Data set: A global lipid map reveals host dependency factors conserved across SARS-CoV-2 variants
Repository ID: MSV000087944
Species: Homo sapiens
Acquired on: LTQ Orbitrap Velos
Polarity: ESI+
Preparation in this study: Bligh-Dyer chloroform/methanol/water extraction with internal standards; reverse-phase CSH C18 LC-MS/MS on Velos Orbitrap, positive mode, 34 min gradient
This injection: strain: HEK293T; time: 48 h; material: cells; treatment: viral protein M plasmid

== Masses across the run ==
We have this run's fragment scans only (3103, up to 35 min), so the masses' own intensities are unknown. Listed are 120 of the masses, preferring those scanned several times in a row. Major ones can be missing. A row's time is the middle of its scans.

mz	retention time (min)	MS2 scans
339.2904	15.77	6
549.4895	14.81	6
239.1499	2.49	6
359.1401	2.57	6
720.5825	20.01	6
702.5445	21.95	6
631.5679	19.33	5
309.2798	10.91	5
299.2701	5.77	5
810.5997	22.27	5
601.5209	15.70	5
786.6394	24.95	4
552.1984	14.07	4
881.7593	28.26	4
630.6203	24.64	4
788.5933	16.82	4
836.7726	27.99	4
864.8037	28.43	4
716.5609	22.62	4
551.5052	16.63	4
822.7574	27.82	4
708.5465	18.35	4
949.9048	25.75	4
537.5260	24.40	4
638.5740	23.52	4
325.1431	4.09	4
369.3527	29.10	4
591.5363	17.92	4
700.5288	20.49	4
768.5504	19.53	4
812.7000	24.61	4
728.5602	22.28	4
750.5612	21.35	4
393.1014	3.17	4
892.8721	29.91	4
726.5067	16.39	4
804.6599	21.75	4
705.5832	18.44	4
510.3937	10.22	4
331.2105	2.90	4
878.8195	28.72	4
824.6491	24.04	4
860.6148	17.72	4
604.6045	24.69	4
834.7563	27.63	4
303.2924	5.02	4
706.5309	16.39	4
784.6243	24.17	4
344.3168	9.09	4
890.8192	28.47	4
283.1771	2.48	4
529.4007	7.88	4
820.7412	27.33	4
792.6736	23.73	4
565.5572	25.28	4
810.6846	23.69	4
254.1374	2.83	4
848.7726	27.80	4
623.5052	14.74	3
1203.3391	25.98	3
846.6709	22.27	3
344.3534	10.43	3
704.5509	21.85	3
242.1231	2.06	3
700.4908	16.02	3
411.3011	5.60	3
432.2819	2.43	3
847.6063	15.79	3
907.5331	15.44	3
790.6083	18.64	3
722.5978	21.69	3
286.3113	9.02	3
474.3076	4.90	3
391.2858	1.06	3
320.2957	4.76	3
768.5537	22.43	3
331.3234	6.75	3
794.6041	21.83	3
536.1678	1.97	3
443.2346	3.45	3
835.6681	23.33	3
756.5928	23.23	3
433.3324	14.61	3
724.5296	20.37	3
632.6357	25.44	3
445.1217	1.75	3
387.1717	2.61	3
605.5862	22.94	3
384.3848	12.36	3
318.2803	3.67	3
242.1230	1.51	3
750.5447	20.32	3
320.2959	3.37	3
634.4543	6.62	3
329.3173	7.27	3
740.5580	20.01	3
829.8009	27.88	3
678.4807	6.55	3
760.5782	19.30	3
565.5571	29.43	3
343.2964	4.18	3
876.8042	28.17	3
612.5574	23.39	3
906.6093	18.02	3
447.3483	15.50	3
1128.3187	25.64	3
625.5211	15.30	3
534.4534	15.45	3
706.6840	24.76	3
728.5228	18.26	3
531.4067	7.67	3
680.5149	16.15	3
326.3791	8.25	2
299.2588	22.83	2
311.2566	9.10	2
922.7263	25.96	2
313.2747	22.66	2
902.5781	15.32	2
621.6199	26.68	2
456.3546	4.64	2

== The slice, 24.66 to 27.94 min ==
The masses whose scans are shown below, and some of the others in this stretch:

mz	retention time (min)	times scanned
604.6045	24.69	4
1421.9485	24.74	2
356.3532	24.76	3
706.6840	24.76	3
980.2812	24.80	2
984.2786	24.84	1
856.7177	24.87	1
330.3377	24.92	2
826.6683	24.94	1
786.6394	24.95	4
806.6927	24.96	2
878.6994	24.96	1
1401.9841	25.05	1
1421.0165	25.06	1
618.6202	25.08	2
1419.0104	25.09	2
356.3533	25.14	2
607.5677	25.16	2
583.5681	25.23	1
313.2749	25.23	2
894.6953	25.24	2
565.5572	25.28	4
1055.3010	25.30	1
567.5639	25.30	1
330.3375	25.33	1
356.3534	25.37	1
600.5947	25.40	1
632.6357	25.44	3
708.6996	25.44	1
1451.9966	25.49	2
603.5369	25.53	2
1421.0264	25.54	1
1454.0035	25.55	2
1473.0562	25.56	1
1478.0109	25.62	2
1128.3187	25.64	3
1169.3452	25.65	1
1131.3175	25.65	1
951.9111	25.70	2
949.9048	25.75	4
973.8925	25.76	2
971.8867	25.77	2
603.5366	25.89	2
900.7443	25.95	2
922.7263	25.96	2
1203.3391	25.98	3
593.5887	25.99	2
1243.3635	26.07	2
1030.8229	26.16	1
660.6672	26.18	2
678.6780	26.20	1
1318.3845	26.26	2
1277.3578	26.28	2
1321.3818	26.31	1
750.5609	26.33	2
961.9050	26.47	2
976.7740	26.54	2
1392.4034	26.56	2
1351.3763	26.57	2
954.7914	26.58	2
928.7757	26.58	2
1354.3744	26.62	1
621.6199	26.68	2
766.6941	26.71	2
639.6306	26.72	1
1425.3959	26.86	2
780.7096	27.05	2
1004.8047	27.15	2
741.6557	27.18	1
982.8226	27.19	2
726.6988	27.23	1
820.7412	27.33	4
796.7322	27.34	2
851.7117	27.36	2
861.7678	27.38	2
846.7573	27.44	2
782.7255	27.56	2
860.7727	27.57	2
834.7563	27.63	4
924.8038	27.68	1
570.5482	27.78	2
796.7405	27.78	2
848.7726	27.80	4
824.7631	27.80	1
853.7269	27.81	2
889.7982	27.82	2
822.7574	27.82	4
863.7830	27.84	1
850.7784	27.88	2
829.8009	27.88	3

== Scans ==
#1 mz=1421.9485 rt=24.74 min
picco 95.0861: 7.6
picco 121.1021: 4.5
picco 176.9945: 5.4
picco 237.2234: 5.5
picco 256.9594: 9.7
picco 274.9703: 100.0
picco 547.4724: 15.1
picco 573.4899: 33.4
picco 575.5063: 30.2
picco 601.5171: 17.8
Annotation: A weak lead: CL 68:5, C77H140O17P2, [M+Na]+. Another ion of the same compound would help confirm this. (p = 0.62).
Peak assignments: 95.0861: C7H11+; 121.1021: C9H13+; 256.9594: C3H8NaO8P2+; 274.9703: C3H10NaO9P2+

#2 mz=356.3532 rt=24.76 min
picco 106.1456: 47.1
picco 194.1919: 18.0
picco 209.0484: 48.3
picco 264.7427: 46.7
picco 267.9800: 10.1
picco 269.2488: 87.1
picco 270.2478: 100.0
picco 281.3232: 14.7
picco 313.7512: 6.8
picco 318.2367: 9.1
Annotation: The ion is C22H46NO2+. Much of the strong signal is not assigned to this ion.

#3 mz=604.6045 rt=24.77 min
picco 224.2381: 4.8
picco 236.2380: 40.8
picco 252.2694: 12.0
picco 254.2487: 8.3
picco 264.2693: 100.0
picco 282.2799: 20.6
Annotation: Cer 40:1;O2, C40H79NO3, [M+H-H2O]+; ceramide by its class-specific fragments. Only the total of carbons and double bonds is known.
Peak assignments: 224.2381: C15H30N+; 236.2380: C16H30N+; 252.2694: C17H34N+; 254.2487: C16H32NO+; 264.2693: C18H34N+; 282.2799: C18H36NO+

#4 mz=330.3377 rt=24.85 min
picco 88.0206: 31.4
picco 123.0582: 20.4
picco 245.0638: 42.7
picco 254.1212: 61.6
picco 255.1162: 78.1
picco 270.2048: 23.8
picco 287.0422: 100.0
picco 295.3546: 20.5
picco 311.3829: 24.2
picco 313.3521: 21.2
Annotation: Ion formula probably C20H44NO2+. Much of the strong signal is not assigned to this ion.

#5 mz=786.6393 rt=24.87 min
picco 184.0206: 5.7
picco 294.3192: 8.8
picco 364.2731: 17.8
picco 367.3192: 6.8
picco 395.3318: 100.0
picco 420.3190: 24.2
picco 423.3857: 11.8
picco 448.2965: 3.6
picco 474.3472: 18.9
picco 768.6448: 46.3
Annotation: Probably PA O-42:3, C45H85O7P, as [M+NH4]+. A better scan would help confirm this. (p = 0.71).
Peak assignments: 395.3318: C28H43O+; 423.3857: C27H51O3+

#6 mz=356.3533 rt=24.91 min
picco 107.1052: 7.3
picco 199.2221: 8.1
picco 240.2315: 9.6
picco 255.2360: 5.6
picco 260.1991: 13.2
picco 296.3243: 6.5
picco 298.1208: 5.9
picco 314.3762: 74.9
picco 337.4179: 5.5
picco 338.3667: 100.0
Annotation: The ion is C22H46NO2+. Much of the strong signal is not assigned to this ion.

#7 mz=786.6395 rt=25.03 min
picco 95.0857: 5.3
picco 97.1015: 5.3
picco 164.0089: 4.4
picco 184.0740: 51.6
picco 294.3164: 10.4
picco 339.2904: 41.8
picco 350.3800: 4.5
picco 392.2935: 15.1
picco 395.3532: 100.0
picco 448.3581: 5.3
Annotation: The ion is C45H89NO7P+. (p = 1.00). Class: Glycerophospholipids.
Peak assignments: 95.0857: C7H11+; 97.1015: C7H13+; 184.0740: C5H15NO4P+; 294.3164: C20H40N+; 339.2904: C21H39O3+; 350.3800: C24H48N+; 392.2935: C20H43NO4P+; 395.3532: C25H47O3+

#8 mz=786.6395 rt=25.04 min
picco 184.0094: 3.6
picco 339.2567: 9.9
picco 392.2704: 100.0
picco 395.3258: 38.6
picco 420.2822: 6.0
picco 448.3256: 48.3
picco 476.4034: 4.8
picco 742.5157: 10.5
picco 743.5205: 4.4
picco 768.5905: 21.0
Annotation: Ion formula probably C45H89NO7P+. A better scan would help confirm this.

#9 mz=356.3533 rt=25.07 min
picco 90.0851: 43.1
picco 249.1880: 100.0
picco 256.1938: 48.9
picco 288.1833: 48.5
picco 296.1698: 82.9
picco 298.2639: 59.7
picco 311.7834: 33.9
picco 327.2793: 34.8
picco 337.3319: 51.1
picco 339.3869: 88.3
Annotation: Ion formula probably C22H46NO2+. Much of the strong signal is not assigned to this ion.

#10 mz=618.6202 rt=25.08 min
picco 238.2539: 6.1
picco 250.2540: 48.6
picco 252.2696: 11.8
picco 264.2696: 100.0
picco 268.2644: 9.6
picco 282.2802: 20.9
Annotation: Lipid: Cer 41:1;O2 (C41H81NO3, [M+H-H2O]+).
Peak assignments: 238.2539: C16H32N+; 250.2540: C17H32N+; 252.2696: C17H34N+; 264.2696: C18H34N+; 268.2644: C17H34NO+; 282.2802: C18H36NO+

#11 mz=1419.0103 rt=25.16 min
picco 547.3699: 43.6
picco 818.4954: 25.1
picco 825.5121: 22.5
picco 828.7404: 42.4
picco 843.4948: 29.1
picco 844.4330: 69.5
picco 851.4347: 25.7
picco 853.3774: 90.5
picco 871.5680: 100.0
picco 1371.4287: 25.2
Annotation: Ion formula probably C77H146NO17P2+. Much of the strong signal is not assigned to this ion.

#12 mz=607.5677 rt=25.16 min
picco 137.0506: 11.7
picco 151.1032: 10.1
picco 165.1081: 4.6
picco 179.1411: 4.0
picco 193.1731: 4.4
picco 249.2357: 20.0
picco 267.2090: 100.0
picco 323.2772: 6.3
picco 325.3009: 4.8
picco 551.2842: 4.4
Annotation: The ion is C39H75O4+. A better scan would help confirm this.

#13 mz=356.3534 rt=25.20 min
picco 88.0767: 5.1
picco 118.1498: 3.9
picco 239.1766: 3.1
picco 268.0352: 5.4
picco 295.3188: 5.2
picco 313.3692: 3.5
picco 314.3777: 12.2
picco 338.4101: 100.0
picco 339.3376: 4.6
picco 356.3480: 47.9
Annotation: Ion formula probably C22H46NO2+. Much of the strong signal is not assigned to this ion.

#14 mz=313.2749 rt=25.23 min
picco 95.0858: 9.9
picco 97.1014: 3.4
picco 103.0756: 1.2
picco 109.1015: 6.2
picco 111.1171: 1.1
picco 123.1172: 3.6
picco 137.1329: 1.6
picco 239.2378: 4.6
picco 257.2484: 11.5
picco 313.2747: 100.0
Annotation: The ion is C19H37O3+. (p = 1.00). Class: Glycerolipids.
Peak assignments: 95.0858: C7H11+; 97.1014: C7H13+; 103.0756: C5H11O2+; 109.1015: C8H13+; 111.1171: C8H15+; 123.1172: C9H15+ (loss of C10H22O3); 137.1329: C10H17+ (loss of C9H20O3); 239.2378: C16H31O+ (loss of C3H6O2); 257.2484: C16H33O2+ (loss of C3H4O); 313.2747: C19H37O3+ precursor

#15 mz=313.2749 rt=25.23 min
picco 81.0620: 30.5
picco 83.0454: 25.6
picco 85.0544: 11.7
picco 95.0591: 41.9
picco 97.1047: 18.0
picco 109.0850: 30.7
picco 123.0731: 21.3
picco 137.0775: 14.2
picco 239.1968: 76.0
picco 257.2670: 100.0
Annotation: Ion formula probably C19H37O3+. A better scan would help confirm this. Much of the strong signal is not assigned to this ion.

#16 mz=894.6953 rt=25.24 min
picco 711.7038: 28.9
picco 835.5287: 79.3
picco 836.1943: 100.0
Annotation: Ion formula probably C50H98NNaO8P+. Another ion of the same compound would help confirm this. Much of the strong signal is not assigned to this ion.

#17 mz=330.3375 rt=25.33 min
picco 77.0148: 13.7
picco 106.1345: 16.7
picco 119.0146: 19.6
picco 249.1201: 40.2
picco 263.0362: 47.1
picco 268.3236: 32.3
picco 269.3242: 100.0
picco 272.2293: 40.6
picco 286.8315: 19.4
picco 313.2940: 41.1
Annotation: Ion formula probably C20H44NO2+. Much of the strong signal is not assigned to this ion.

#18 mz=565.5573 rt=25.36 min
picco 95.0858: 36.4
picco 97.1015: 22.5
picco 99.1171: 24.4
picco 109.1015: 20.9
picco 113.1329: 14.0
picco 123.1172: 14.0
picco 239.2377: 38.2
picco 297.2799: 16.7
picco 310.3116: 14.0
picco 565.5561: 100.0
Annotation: Ranked ion formulas (unconfirmed): C37H73O3+, score 0.70. The first would be C37H72O3 as [M+H]+. Under C37H73O3+: assigned product ions: 297.2799 C19H37O2+, 239.2377 C16H31O+, 123.1172 C9H15+, 113.1329 C8H17+, 109.1015 C8H13+, 99.1171 C7H15+, 97.1015 C7H13+, 95.0858 C7H11+.

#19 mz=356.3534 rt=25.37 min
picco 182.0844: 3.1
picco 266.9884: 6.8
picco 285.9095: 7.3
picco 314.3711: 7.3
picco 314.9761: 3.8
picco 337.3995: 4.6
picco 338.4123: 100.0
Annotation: The ion is C22H46NO2+. Much of the strong signal is not assigned to this ion.

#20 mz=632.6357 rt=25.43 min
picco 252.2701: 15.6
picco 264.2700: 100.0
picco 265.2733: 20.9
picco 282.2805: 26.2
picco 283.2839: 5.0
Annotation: Cer 18:1;O2/24:0, C42H83NO3, [M+H-H2O]+; ceramide by its class-specific fragments. Double-bond positions are not determined.
Peak assignments: 252.2701: C17H34N+; 264.2700: C18H34N+; 282.2805: C18H36NO+

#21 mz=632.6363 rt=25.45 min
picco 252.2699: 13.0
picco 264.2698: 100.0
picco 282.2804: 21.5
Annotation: ceramide; Cer 18:1;O2/24:0; C42H83NO3; [M+H-H2O]+. Double-bond positions are not determined.
Peak assignments: 252.2699: C17H34N+; 264.2698: C18H34N+; 282.2804: C18H36NO+

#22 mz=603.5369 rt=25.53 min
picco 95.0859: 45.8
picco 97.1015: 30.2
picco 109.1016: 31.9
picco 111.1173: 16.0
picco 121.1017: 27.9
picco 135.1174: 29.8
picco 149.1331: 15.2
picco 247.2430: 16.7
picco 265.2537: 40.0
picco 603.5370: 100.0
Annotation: The ion is C39H71O4+. (p = 1.00). Class: Glycerolipids.
Peak assignments: 95.0859: C7H11+; 97.1015: C7H13+; 109.1016: C8H13+; 111.1173: C8H15+; 121.1017: C9H13+; 135.1174: C10H15+; 149.1331: C11H17+; 247.2430: C18H31+; 265.2537: C18H33O+; 603.5370: C39H71O4+ precursor

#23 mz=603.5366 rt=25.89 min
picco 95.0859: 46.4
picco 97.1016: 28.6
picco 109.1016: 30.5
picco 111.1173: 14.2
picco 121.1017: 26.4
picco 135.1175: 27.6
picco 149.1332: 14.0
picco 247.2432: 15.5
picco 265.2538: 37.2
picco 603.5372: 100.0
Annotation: Likely formula C39H72O5 ([M+H-H2O]+, ion C39H71O4+). (p = 0.96). Class: Glycerolipids.
Peak assignments: 95.0859: C7H11+; 97.1016: C7H13+; 109.1016: C8H13+; 111.1173: C8H15+; 121.1017: C9H13+; 135.1175: C10H15+; 149.1332: C11H17+; 247.2432: C18H31+; 265.2538: C18H33O+; 603.5372: C39H71O4+ precursor

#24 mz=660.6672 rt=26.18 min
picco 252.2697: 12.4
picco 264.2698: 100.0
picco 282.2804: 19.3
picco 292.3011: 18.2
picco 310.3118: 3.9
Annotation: Lipid: Cer 18:1;O2/26:0 (C44H87NO3, [M+H-H2O]+). Double-bond positions are not determined.
Peak assignments: 252.2697: C17H34N+; 264.2698: C18H34N+; 282.2804: C18H36NO+; 292.3011: C20H38N+

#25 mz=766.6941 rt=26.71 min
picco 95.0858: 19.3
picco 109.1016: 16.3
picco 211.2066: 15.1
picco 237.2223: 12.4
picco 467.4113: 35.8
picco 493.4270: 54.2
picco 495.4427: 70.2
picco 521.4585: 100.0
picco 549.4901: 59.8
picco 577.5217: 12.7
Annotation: [M+NH4]+ of TG 44:1, C47H88O6 (rule-based lipid annotation).
Peak assignments: 95.0858: C7H11+; 109.1016: C8H13+; 211.2066: C14H27O+; 237.2223: C16H29O+; 467.4113: C29H55O4+; 493.4270: C31H57O4+; 495.4427: C31H59O4+; 521.4585: C33H61O4+; 549.4901: C35H65O4+; 577.5217: C37H69O4+ (loss of C10H23NO2)

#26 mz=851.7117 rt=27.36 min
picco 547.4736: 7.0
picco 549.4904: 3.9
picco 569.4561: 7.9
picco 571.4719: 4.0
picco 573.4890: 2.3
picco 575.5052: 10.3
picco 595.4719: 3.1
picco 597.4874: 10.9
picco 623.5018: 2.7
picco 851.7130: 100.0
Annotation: Likely formula C53H96O6 ([M+Na]+, ion C53H96NaO6+). (p = 0.97). Class: Glycerolipids.
Peak assignments: 547.4736: C35H63O4+; 549.4904: C35H65O4+; 569.4561: C35H62NaO4+; 571.4719: C35H64NaO4+; 573.4890: C37H65O4+; 575.5052: C37H67O4+; 595.4719: C37H64NaO4+; 597.4874: C37H66NaO4+; 623.5018: C39H68NaO4+; 851.7130: C53H96NaO6+ precursor

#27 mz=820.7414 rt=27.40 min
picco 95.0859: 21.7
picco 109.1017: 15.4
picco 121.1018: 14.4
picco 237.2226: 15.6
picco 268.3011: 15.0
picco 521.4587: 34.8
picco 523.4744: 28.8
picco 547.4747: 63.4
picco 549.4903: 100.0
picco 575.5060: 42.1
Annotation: [M+NH4]+ of TG 48:2, C51H94O6 (rule-based lipid annotation). Only the total of carbons and double bonds is known.
Peak assignments: 95.0859: C7H11+; 109.1017: C8H13+; 121.1018: C9H13+; 237.2226: C16H29O+; 268.3011: C18H38N+; 521.4587: C33H61O4+; 523.4744: C33H63O4+; 547.4747: C35H63O4+; 549.4903: C35H65O4+; 575.5060: C37H67O4+

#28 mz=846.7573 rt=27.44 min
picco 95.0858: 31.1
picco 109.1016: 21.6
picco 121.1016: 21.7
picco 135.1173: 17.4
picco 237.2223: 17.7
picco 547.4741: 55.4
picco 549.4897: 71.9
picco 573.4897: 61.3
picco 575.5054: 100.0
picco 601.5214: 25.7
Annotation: Appears at about the same time as scan 26, and together they fit one molecule, C53H96O6, as [M+Na]+ there and [M+NH4]+ here. triacylglycerol; TG 50:3; C53H96O6; [M+NH4]+.
Peak assignments: 95.0858: C7H11+; 109.1016: C8H13+; 121.1016: C9H13+; 135.1173: C10H15+; 237.2223: C16H29O+; 547.4741: C35H63O4+; 549.4897: C35H65O4+; 573.4897: C37H65O4+; 575.5054: C37H67O4+; 601.5214: C39H69O4+

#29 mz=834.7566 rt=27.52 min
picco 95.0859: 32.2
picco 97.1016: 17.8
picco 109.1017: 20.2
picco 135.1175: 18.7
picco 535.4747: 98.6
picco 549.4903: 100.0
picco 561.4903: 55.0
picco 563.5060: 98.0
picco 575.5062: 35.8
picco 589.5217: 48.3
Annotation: [M+NH4]+ of TG 49:2, C52H96O6 (rule-based lipid annotation).
Peak assignments: 95.0859: C7H11+; 97.1016: C7H13+; 109.1017: C8H13+; 135.1175: C10H15+; 535.4747: C34H63O4+; 549.4903: C35H65O4+; 561.4903: C36H65O4+; 563.5060: C36H67O4+; 575.5062: C37H67O4+; 589.5217: C38H69O4+

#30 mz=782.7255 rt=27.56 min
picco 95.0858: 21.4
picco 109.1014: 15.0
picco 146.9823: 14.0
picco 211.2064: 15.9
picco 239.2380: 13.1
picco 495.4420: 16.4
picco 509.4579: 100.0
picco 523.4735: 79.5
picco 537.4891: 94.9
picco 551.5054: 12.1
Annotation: [M+NH4]+ of TG 45:0, C48H92O6 (rule-based lipid annotation).
Peak assignments: 95.0858: C7H11+; 109.1014: C8H13+; 211.2064: C14H27O+; 239.2380: C16H31O+; 495.4420: C31H59O4+; 509.4579: C32H61O4+; 523.4735: C33H63O4+; 537.4891: C34H65O4+; 551.5054: C35H67O4+

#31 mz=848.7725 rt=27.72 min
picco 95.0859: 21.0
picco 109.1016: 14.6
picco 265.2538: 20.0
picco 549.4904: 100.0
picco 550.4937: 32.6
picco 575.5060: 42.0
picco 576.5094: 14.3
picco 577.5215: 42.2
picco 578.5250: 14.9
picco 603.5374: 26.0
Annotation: Lipid: TG 50:2 (C53H98O6, [M+NH4]+).
Peak assignments: 95.0859: C7H11+; 109.1016: C8H13+; 265.2538: C18H33O+; 549.4904: C35H65O4+; 575.5060: C37H67O4+; 577.5215: C37H69O4+; 603.5374: C39H71O4+

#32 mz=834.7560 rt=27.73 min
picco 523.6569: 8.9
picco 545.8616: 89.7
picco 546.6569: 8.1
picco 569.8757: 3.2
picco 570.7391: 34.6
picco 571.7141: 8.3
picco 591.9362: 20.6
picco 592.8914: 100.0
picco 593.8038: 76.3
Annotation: Ion formula probably C52H100NO6+. Much of the strong signal is not assigned to this ion.

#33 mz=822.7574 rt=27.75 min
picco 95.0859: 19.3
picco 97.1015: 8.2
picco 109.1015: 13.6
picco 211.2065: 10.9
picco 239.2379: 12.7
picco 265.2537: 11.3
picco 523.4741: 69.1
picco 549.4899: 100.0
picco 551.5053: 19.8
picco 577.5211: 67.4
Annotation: triacylglycerol; TG 48:1; C51H96O6; [M+NH4]+.
Peak assignments: 95.0859: C7H11+; 97.1015: C7H13+; 109.1015: C8H13+; 211.2065: C14H27O+; 239.2379: C16H31O+; 265.2537: C18H33O+; 523.4741: C33H63O4+; 549.4899: C35H65O4+; 551.5053: C35H67O4+; 577.5211: C37H69O4+

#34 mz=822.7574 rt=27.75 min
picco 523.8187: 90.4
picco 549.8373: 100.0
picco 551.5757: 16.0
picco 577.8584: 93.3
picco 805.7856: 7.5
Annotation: Ion formula probably C51H100NO6+. A better scan would help confirm this. Much of the strong signal is not assigned to this ion.

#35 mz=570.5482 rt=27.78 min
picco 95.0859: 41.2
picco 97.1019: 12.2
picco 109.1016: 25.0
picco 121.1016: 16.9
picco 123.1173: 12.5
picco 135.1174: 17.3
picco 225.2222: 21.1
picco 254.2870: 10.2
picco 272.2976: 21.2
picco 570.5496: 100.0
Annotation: Small ions: 135.1174 C10H15+, 123.1173 C9H15+, 121.1016 C9H13+, 109.1016 C8H13+, 97.1019 C7H13+, 95.0859 C7H11+.

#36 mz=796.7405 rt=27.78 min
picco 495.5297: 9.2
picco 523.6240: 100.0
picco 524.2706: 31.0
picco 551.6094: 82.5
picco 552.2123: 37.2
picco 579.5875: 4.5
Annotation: Ion formula probably C49H98NO6+.

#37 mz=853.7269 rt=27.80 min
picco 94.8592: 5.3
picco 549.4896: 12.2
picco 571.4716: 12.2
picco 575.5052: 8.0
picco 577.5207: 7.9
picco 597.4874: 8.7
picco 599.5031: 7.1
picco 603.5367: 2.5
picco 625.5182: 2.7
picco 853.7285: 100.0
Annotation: Elutes with scan 31, and the two masses fit one molecule, C53H98O6, as [M+NH4]+ there and [M+Na]+ here. That would make the ion C53H98NaO6+.
Peak assignments: 549.4896: C35H65O4+; 571.4716: C35H64NaO4+; 575.5052: C37H67O4+; 577.5207: C37H69O4+; 597.4874: C37H66NaO4+; 599.5031: C37H68NaO4+; 603.5367: C39H71O4+; 625.5182: C39H70NaO4+; 853.7285: C53H98NaO6+ precursor

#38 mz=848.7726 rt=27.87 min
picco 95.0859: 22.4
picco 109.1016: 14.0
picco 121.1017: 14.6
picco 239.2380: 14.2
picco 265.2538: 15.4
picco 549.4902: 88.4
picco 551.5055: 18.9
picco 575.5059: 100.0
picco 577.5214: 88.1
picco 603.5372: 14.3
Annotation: triacylglycerol; TG 50:2; C53H98O6; [M+NH4]+. Sum composition; the individual chains are not resolved.
Peak assignments: 95.0859: C7H11+; 109.1016: C8H13+; 121.1017: C9H13+; 239.2380: C16H31O+; 265.2538: C18H33O+; 549.4902: C35H65O4+; 551.5055: C35H67O4+; 575.5059: C37H67O4+; 577.5214: C37H69O4+; 603.5372: C39H71O4+

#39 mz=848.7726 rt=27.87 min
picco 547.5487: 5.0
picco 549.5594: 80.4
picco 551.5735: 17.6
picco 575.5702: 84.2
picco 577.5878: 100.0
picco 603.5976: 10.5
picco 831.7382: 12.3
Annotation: Ion formula probably C53H102NO6+. A better scan would help confirm this.

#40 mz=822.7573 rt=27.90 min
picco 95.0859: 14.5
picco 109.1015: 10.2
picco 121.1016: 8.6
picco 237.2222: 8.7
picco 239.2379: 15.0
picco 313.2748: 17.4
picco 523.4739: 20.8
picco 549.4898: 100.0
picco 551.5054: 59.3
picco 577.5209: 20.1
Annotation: Level 3: TG 48:1 | C51H96O6 | [M+NH4]+.
Peak assignments: 95.0859: C7H11+; 109.1015: C8H13+; 121.1016: C9H13+; 237.2222: C16H29O+; 239.2379: C16H31O+; 313.2748: C19H37O3+; 523.4739: C33H63O4+; 549.4898: C35H65O4+; 551.5054: C35H67O4+; 577.5209: C37H69O4+

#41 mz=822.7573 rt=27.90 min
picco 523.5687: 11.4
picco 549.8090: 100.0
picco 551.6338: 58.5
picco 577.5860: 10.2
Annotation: Ion formula probably C51H100NO6+. A better scan would help confirm this. Much of the strong signal is not assigned to this ion.

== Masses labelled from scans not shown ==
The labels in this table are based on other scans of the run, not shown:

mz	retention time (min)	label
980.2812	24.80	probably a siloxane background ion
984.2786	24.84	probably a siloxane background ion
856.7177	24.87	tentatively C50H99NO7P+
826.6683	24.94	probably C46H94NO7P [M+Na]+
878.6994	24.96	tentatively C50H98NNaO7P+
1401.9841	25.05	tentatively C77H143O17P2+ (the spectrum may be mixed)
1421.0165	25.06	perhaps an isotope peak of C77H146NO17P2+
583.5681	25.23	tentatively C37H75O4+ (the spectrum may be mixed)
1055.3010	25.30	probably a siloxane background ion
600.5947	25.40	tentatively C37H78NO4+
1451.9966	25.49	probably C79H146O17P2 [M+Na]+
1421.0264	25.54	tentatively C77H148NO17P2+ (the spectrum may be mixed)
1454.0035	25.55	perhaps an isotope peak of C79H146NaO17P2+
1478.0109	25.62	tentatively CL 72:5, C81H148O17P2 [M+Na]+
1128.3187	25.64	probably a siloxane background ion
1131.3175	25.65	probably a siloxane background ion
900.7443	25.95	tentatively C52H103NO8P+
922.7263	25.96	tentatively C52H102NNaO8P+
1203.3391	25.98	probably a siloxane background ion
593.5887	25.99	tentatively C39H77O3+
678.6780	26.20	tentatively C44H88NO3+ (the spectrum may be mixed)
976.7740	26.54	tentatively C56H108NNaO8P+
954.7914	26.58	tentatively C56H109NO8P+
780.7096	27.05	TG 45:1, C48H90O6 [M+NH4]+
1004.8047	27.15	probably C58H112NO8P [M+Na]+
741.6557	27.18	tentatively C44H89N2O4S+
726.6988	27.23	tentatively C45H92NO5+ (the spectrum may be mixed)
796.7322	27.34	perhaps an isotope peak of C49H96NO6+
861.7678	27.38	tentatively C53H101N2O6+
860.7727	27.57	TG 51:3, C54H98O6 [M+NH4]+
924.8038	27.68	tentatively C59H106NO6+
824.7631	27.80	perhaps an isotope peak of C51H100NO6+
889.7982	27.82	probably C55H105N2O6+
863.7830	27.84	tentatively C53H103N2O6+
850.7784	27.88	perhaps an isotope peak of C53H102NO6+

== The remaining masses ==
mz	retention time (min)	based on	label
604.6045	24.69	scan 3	Cer 40:1;O2, C40H79NO3 [M+H-H2O]+
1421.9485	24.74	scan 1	tentatively CL 68:5, C77H140O17P2 [M+Na]+
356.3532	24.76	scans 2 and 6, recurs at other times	probably C22H46NO2+ (the spectrum may be mixed) (perhaps background, or a peak's tail)
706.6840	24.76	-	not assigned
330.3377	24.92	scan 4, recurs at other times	tentatively C20H44NO2+ (the spectrum may be mixed) (perhaps background, or a peak's tail)
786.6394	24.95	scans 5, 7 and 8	likely PA O-42:3, C45H85O7P [M+NH4]+
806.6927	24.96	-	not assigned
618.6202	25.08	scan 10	Cer 41:1;O2, C41H81NO3 [M+H-H2O]+
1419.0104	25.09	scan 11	tentatively C77H146NO17P2+ (the spectrum may be mixed)
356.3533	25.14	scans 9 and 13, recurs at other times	tentatively C22H46NO2+ (the spectrum may be mixed) (perhaps background, or a peak's tail)
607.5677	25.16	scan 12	probably C39H75O4+
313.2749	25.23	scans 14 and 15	C19H37O3+
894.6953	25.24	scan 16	tentatively C50H98NNaO8P+ (the spectrum may be mixed)
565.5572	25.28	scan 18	not assigned
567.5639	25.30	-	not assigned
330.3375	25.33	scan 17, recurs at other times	tentatively C20H44NO2+ (the spectrum may be mixed) (perhaps background, or a peak's tail)
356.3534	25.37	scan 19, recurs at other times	probably C22H46NO2+ (the spectrum may be mixed) (perhaps background, or a peak's tail)
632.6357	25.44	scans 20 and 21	Cer 18:1;O2/24:0, C42H83NO3 [M+H-H2O]+
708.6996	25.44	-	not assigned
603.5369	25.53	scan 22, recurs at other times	C39H71O4+ (perhaps background, or a peak's tail)
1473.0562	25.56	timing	probably [M+NH4]+ of the molecule that gives 1478.0109 (tentatively CL 72:5)
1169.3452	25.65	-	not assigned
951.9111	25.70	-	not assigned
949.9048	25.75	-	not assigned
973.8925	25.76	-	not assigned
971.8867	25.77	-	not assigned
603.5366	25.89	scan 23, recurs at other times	probably C39H72O5 [M+H-H2O]+ (perhaps background, or a peak's tail)
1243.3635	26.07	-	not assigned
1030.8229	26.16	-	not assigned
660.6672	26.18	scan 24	Cer 18:1;O2/26:0, C44H87NO3 [M+H-H2O]+
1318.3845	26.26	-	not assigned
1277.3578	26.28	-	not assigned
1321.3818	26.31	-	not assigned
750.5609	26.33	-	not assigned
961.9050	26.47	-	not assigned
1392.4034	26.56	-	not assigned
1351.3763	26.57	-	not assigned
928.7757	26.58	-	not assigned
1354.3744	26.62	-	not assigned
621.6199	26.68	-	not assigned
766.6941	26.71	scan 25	TG 44:1, C47H88O6 [M+NH4]+
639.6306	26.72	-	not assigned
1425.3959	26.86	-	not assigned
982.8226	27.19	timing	probably [M+H]+ of the molecule that gives 1004.8047 (C58H112NO8P)
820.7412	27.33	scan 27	TG 48:2, C51H94O6 [M+NH4]+
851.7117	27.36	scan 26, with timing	probably [M+Na]+ of the molecule that gives 846.7573 (TG 50:3)
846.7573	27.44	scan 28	TG 50:3, C53H96O6 [M+NH4]+
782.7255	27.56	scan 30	TG 45:0, C48H92O6 [M+NH4]+
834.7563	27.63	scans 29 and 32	TG 49:2, C52H96O6 [M+NH4]+
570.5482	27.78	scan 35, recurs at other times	not assigned (perhaps background, or a peak's tail)
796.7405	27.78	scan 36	tentatively C49H98NO6+
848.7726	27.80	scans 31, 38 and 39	TG 50:2, C53H98O6 [M+NH4]+
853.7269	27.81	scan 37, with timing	probably [M+Na]+ of the molecule that gives 848.7726 (TG 50:2)
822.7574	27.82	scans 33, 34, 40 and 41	TG 48:1, C51H96O6 [M+NH4]+
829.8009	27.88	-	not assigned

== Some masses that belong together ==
- At 25.62 min, 2 masses probably come from one molecule, tentatively CL 72:5 (C81H148O17P2): 1478.0109 [M+Na]+ and 1473.0562 [M+NH4]+.
- At 27.15 min, 2 masses probably come from one molecule, C58H112NO8P: 1004.8047 [M+Na]+ and 982.8226 [M+H]+.
- At 27.44 min, 2 masses probably come from one molecule, TG 50:3 (C53H96O6): 846.7573 [M+NH4]+ and 851.7117 [M+Na]+.
- At 27.80 min, 2 masses probably come from one molecule, TG 50:2 (C53H98O6): 848.7726 [M+NH4]+ and 853.7269 [M+Na]+.